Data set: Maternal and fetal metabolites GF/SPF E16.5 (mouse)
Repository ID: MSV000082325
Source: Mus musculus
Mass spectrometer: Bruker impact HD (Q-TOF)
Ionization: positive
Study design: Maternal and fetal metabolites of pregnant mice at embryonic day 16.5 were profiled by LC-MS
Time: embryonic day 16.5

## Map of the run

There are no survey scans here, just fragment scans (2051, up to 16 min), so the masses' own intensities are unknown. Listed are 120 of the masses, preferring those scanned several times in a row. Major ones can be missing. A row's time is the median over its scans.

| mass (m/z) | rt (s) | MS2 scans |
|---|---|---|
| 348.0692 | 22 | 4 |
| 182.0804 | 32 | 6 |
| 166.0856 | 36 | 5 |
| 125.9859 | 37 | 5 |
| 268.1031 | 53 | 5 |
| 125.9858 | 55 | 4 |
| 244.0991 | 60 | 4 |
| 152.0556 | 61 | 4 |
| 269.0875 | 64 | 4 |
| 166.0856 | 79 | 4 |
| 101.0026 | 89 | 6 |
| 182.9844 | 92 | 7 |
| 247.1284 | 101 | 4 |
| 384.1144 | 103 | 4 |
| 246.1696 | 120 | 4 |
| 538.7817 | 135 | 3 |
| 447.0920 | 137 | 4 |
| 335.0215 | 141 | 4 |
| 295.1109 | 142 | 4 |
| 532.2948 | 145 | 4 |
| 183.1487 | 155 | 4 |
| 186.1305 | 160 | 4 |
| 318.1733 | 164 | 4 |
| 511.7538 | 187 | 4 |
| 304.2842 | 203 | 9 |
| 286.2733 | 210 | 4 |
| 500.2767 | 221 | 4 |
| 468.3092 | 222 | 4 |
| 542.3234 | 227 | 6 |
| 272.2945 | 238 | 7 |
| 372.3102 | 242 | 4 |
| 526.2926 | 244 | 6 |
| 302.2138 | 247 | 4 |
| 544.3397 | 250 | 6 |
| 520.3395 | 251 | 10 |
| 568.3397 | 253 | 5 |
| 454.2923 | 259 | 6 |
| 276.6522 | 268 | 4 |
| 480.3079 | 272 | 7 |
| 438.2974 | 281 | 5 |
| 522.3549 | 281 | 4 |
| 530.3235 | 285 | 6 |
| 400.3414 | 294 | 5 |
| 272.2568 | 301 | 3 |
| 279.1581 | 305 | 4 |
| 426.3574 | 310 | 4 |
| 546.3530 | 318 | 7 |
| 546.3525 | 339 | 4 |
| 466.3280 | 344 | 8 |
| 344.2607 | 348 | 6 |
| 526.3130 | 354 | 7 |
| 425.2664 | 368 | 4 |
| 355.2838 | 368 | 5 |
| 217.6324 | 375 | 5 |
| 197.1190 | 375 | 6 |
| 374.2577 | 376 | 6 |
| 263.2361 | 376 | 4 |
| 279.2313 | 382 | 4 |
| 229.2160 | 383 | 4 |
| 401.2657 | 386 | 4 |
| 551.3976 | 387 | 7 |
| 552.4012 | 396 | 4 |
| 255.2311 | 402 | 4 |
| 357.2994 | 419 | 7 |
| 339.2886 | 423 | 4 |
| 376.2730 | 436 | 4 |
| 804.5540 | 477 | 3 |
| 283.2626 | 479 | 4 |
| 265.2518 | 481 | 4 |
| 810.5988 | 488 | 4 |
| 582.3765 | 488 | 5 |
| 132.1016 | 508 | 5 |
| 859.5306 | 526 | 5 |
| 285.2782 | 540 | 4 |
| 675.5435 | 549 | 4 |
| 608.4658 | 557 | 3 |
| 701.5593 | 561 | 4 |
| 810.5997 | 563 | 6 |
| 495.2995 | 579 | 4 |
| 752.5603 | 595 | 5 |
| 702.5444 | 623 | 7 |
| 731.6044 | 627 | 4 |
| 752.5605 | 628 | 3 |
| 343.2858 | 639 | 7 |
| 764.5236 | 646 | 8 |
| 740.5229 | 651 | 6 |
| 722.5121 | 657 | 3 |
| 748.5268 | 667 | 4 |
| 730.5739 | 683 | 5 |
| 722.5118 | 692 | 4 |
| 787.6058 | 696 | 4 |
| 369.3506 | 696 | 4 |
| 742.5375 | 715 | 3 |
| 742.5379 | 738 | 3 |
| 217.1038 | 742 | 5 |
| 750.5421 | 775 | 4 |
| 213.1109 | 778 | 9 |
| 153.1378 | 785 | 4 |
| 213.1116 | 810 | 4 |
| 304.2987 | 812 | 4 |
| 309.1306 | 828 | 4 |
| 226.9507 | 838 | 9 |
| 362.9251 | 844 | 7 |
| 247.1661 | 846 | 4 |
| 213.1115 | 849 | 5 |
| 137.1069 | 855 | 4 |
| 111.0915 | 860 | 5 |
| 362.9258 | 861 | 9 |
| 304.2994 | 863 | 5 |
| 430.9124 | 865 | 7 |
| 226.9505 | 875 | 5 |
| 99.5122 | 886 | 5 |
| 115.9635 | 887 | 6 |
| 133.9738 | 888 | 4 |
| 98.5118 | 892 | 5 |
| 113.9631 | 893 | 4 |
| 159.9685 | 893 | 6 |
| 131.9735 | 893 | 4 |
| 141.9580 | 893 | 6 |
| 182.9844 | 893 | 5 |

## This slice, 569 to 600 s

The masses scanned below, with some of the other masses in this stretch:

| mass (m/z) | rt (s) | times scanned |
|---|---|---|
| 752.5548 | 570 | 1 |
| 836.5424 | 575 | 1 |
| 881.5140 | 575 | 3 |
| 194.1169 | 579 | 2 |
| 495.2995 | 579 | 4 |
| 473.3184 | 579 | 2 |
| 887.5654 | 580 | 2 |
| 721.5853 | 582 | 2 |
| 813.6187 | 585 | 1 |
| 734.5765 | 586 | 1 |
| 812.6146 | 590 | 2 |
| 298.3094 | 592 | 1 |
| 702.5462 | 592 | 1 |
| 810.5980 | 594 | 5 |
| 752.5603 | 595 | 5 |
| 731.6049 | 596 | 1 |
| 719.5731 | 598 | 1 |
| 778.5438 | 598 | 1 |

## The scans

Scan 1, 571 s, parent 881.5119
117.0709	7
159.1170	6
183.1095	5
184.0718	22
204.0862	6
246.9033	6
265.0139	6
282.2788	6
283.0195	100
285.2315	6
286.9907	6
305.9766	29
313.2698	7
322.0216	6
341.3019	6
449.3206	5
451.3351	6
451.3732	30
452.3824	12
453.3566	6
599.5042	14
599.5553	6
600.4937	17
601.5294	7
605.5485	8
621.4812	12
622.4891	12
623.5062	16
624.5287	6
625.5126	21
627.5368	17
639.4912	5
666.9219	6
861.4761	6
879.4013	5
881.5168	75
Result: Best ion formula, uncertain: C45H79NaO13P+. Confidence 0.66. Class: Glycerophospholipids.
Peak formulas, by exact mass: 159.1170 = C12H15+ | 286.9907 = C8H9NaO8P+ | 341.3019 = C21H41O3+ | 599.5042 = C39H67O4+ | 623.5062 = C34H71O9+ | 627.5368 = C41H71O4+ | 881.5168 = C45H79NaO13P+ (precursor)

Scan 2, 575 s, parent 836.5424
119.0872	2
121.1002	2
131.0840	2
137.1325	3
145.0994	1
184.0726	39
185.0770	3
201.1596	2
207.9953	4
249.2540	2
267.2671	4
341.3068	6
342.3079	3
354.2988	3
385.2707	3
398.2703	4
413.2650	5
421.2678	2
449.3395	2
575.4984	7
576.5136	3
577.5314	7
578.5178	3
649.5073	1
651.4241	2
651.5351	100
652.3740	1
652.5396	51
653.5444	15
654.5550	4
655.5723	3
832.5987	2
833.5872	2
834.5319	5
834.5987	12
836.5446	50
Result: phosphatidylserine; PS 40:6; C46H78NO10P; [M+H]+. Only the total of carbons and double bonds is known.
Peak formulas, by exact mass: 575.4984 = C37H67O4+ | 652.5396 = C39H75NO4P+ (loss of C7H4O6) | 836.5446 = C46H79NO10P+ (precursor)

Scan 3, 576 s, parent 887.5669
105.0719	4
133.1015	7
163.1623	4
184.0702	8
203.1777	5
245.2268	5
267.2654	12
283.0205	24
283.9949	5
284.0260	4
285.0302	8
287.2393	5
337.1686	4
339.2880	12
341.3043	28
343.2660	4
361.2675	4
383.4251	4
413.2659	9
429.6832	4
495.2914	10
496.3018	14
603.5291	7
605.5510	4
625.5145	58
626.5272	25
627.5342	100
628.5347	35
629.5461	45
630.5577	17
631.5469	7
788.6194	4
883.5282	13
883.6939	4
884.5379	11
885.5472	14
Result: Ion C47H84O13P+, likely [M+H]+ of C47H83O13P; structure open. Confidence 0.71. Class: Glycerophospholipids.
Peak formulas, by exact mass: 133.1015 = C10H13+ | 203.1777 = C15H23+ | 245.2268 = C18H29+ | 267.2654 = C18H35O+ | 339.2880 = C21H39O3+ | 341.3043 = C21H41O3+ | 495.2914 = C27H43O8+ | 496.3018 = C27H44O8+• | 603.5291 = C39H71O4+ | 605.5510 = C39H73O4+ | 626.5272 = C41H70O4+• | 627.5342 = C41H71O4+ | 629.5461 = C41H73O4+ | 630.5577 = C41H74O4+•

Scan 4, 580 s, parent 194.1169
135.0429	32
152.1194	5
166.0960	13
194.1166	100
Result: Ion formula C11H16NO2+; adduct and structure open. Confidence 0.92.
Peak formulas, by exact mass: 135.0429 = C8H7O2+ (loss of C3H9N) | 194.1166 = C11H16NO2+ (precursor)

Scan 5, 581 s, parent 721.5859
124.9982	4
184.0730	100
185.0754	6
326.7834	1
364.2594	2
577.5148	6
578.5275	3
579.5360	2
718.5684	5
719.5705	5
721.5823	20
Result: Ion C39H82N2O7P+, likely [M+H]+ of C39H81N2O7P; structure open. Confidence 0.84.
Peak formulas, by exact mass: 184.0730 = C5H15NO4P+ | 721.5823 = C39H82N2O7P+ (precursor)

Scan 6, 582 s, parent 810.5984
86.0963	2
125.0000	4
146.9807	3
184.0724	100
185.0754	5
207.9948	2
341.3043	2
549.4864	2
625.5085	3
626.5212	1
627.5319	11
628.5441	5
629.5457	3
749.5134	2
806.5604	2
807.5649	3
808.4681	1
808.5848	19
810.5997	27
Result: Ion C46H85NO8P+, likely [M+H]+ of C46H84NO8P; structure open. Confidence 0.93.
Peak formulas, by exact mass: 184.0724 = C5H15NO4P+ | 627.5319 = C41H71O4+ (loss of C5H14NO4P) | 810.5997 = C46H85NO8P+ (precursor)

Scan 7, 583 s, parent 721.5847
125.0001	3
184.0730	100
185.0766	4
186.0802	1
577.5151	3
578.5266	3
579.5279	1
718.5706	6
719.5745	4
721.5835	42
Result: Ion C39H82N2O7P+, likely [M+H]+ of C39H81N2O7P; structure open. Confidence 0.84.
Peak formulas, by exact mass: 184.0730 = C5H15NO4P+ | 721.5835 = C39H82N2O7P+ (precursor)

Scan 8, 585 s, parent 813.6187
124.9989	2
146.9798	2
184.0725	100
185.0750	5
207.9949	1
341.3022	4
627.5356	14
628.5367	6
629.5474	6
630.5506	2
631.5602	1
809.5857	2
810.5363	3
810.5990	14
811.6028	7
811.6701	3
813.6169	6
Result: Probably PC 38:3, C46H86NO8P, as [M+H]+. What was isolated is the M+1 isotope of that ion. Confidence 0.88.

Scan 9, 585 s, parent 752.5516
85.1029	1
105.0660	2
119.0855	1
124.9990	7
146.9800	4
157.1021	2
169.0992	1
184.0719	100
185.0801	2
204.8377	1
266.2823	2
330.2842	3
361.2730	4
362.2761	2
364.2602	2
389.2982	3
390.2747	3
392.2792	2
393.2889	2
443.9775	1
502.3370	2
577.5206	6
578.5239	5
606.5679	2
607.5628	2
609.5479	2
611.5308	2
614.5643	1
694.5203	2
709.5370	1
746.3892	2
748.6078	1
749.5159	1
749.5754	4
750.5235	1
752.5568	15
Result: Best ion formula, uncertain: C43H79NO7P+. This scan alone may not settle the call. Confidence 0.68.
Peak formulas, by exact mass: 124.9990 = C2H6O4P+ | 184.0719 = C5H15NO4P+ | 361.2730 = C23H37O3+ | 752.5568 = C43H79NO7P+ (precursor)

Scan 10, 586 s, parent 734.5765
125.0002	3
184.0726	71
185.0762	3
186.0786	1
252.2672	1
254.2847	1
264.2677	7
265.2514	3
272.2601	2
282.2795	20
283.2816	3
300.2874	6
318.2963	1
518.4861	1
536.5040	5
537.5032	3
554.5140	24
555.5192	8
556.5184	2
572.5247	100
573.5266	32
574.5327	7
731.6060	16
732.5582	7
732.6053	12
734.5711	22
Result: Losses from the precursor: C6H10O5 to 572.5247, C6H12O6 to 554.5140. No confident formula. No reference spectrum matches.

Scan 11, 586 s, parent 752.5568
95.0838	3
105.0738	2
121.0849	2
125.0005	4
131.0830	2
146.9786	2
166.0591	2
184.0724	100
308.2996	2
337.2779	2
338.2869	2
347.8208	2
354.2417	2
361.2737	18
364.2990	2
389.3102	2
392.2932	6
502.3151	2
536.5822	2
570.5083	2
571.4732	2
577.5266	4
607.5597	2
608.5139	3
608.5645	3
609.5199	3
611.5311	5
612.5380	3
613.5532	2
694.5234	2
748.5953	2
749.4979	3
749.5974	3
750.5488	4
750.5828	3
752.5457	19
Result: Best ion formula, uncertain: C43H79NO7P+. Confidence 0.88. Class: Glycerophospholipids. This scan alone may not settle the call.
Peak formulas, by exact mass: 125.0005 = C2H6O4P+ | 184.0724 = C5H15NO4P+ | 361.2737 = C23H37O3+ | 577.5266 = C34H74O4P+ (loss of C9H5NO3)

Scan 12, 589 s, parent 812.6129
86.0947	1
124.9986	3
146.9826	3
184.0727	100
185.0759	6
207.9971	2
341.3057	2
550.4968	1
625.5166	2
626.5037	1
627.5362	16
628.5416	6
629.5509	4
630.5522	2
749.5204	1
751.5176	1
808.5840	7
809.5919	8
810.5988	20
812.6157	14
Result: Ion C46H87NO8P+, likely [M+H]+ of C46H86NO8P; structure open. Confidence 0.97. Class: Glycerophospholipids.
Peak formulas, by exact mass: 184.0727 = C5H15NO4P+ | 812.6157 = C46H87NO8P+ (precursor)

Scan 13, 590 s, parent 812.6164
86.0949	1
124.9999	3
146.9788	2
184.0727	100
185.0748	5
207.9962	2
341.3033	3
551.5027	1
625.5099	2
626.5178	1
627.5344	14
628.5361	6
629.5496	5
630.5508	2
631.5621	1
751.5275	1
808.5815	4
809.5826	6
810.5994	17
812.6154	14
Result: Ion C46H87NO8P+, likely [M+H]+ of C46H86NO8P; structure open. Confidence 0.96. Class: Glycerophospholipids.
Peak formulas, by exact mass: 184.0727 = C5H15NO4P+ | 627.5344 = C41H71O4+ | 629.5496 = C41H73O4+ (loss of C5H14NO4P) | 812.6154 = C46H87NO8P+ (precursor)

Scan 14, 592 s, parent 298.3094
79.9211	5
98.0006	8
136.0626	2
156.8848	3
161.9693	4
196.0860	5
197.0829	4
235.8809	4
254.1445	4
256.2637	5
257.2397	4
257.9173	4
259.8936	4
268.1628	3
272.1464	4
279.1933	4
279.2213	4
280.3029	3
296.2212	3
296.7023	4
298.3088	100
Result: Best ion formula, uncertain: C19H40NO+.

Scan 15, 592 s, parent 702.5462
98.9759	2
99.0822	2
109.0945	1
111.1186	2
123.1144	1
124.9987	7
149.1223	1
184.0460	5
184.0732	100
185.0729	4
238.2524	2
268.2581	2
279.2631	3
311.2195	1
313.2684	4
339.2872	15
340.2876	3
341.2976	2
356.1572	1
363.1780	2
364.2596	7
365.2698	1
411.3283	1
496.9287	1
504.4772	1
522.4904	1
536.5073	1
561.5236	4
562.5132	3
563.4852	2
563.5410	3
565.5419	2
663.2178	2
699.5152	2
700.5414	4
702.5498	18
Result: Ion formula C39H77NO7P+; adduct and structure open. Confidence 0.96. Class: Glycerophospholipids.
Peak formulas, by exact mass: 124.9987 = C2H6O4P+ | 184.0732 = C5H15NO4P+ | 339.2872 = C21H39O3+

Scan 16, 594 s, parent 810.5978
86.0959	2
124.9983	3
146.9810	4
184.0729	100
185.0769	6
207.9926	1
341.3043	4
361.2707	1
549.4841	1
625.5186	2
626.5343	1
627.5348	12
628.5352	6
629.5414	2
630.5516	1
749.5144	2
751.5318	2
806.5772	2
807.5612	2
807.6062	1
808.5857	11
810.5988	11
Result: Ion C46H85NO8P+, likely [M+H]+ of C46H84NO8P; structure open. Confidence 0.95. Class: Glycerophospholipids.
Peak formulas, by exact mass: 184.0729 = C5H15NO4P+ | 627.5348 = C41H71O4+ (loss of C5H14NO4P) | 810.5988 = C46H85NO8P+ (precursor)

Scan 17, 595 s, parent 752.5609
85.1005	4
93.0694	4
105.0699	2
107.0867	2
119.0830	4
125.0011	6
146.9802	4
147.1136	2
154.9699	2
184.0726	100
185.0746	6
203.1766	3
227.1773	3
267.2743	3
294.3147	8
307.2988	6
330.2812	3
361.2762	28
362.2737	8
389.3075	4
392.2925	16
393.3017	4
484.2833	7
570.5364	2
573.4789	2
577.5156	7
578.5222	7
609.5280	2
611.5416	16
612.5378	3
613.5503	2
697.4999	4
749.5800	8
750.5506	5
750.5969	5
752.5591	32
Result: Best ion formula, uncertain: C43H79NO7P+. Confidence 0.55.
Peak formulas, by exact mass: 184.0726 = C5H15NO4P+ | 294.3147 = C20H40N+ | 307.2988 = C21H39O+ | 361.2762 = C26H35N+• | 484.2833 = C25H43NO6P+ | 577.5156 = C37H69O4+ (loss of C6H10NO3P) | 578.5222 = C33H73NO4P+ (loss of C10H6O3) | 611.5416 = C41H71O3+ (loss of C2H8NO4P) | 752.5591 = C43H79NO7P+ (precursor)

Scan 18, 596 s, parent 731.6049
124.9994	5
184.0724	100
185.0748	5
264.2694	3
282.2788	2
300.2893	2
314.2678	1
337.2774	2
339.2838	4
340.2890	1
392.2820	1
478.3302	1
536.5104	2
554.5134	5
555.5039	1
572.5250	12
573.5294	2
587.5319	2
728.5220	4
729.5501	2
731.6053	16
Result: Level 3: SM 36:1;O2 | C41H83N2O6P | [M+H]+.
Peak formulas, by exact mass: 124.9994 = C2H6O4P+ | 184.0724 = C5H15NO4P+ | 731.6053 = C41H84N2O6P+ (precursor)

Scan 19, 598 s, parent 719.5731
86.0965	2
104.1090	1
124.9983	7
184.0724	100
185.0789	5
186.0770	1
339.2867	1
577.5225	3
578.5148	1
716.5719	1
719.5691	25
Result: Ion C39H80N2O7P+, likely [M+H]+ of C39H79N2O7P; structure open. Confidence 0.91.
Peak formulas, by exact mass: 184.0724 = C5H15NO4P+ | 185.0789 = C9H13O4+ | 719.5691 = C39H80N2O7P+ (precursor)

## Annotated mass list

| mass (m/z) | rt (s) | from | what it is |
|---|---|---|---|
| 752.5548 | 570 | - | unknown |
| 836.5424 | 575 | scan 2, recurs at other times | PS 40:6, C46H78NO10P [M+H]+ (perhaps background, or a peak's tail) |
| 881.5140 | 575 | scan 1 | tentatively C45H79NaO13P+ |
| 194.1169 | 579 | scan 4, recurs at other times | C11H16NO2+ (perhaps background, or a peak's tail) |
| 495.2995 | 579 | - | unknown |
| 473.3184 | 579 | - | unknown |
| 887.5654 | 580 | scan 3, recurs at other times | probably C47H83O13P [M+H]+ (perhaps background, or a peak's tail) |
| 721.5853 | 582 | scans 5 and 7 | probably C39H81N2O7P [M+H]+ |
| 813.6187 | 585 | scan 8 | perhaps an isotope peak of C46H87NO8P+ |
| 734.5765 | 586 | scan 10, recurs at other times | unknown (perhaps background, or a peak's tail) |
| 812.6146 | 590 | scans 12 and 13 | probably C46H86NO8P [M+H]+ |
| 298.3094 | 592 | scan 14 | tentatively C19H40NO+ |
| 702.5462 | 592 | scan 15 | C39H77NO7P+ |
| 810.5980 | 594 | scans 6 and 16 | probably C46H84NO8P [M+H]+ |
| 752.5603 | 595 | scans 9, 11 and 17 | tentatively C43H79NO7P+ |
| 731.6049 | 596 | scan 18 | SM 36:1;O2, C41H83N2O6P [M+H]+ |
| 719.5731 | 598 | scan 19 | probably C39H79N2O7P [M+H]+ |
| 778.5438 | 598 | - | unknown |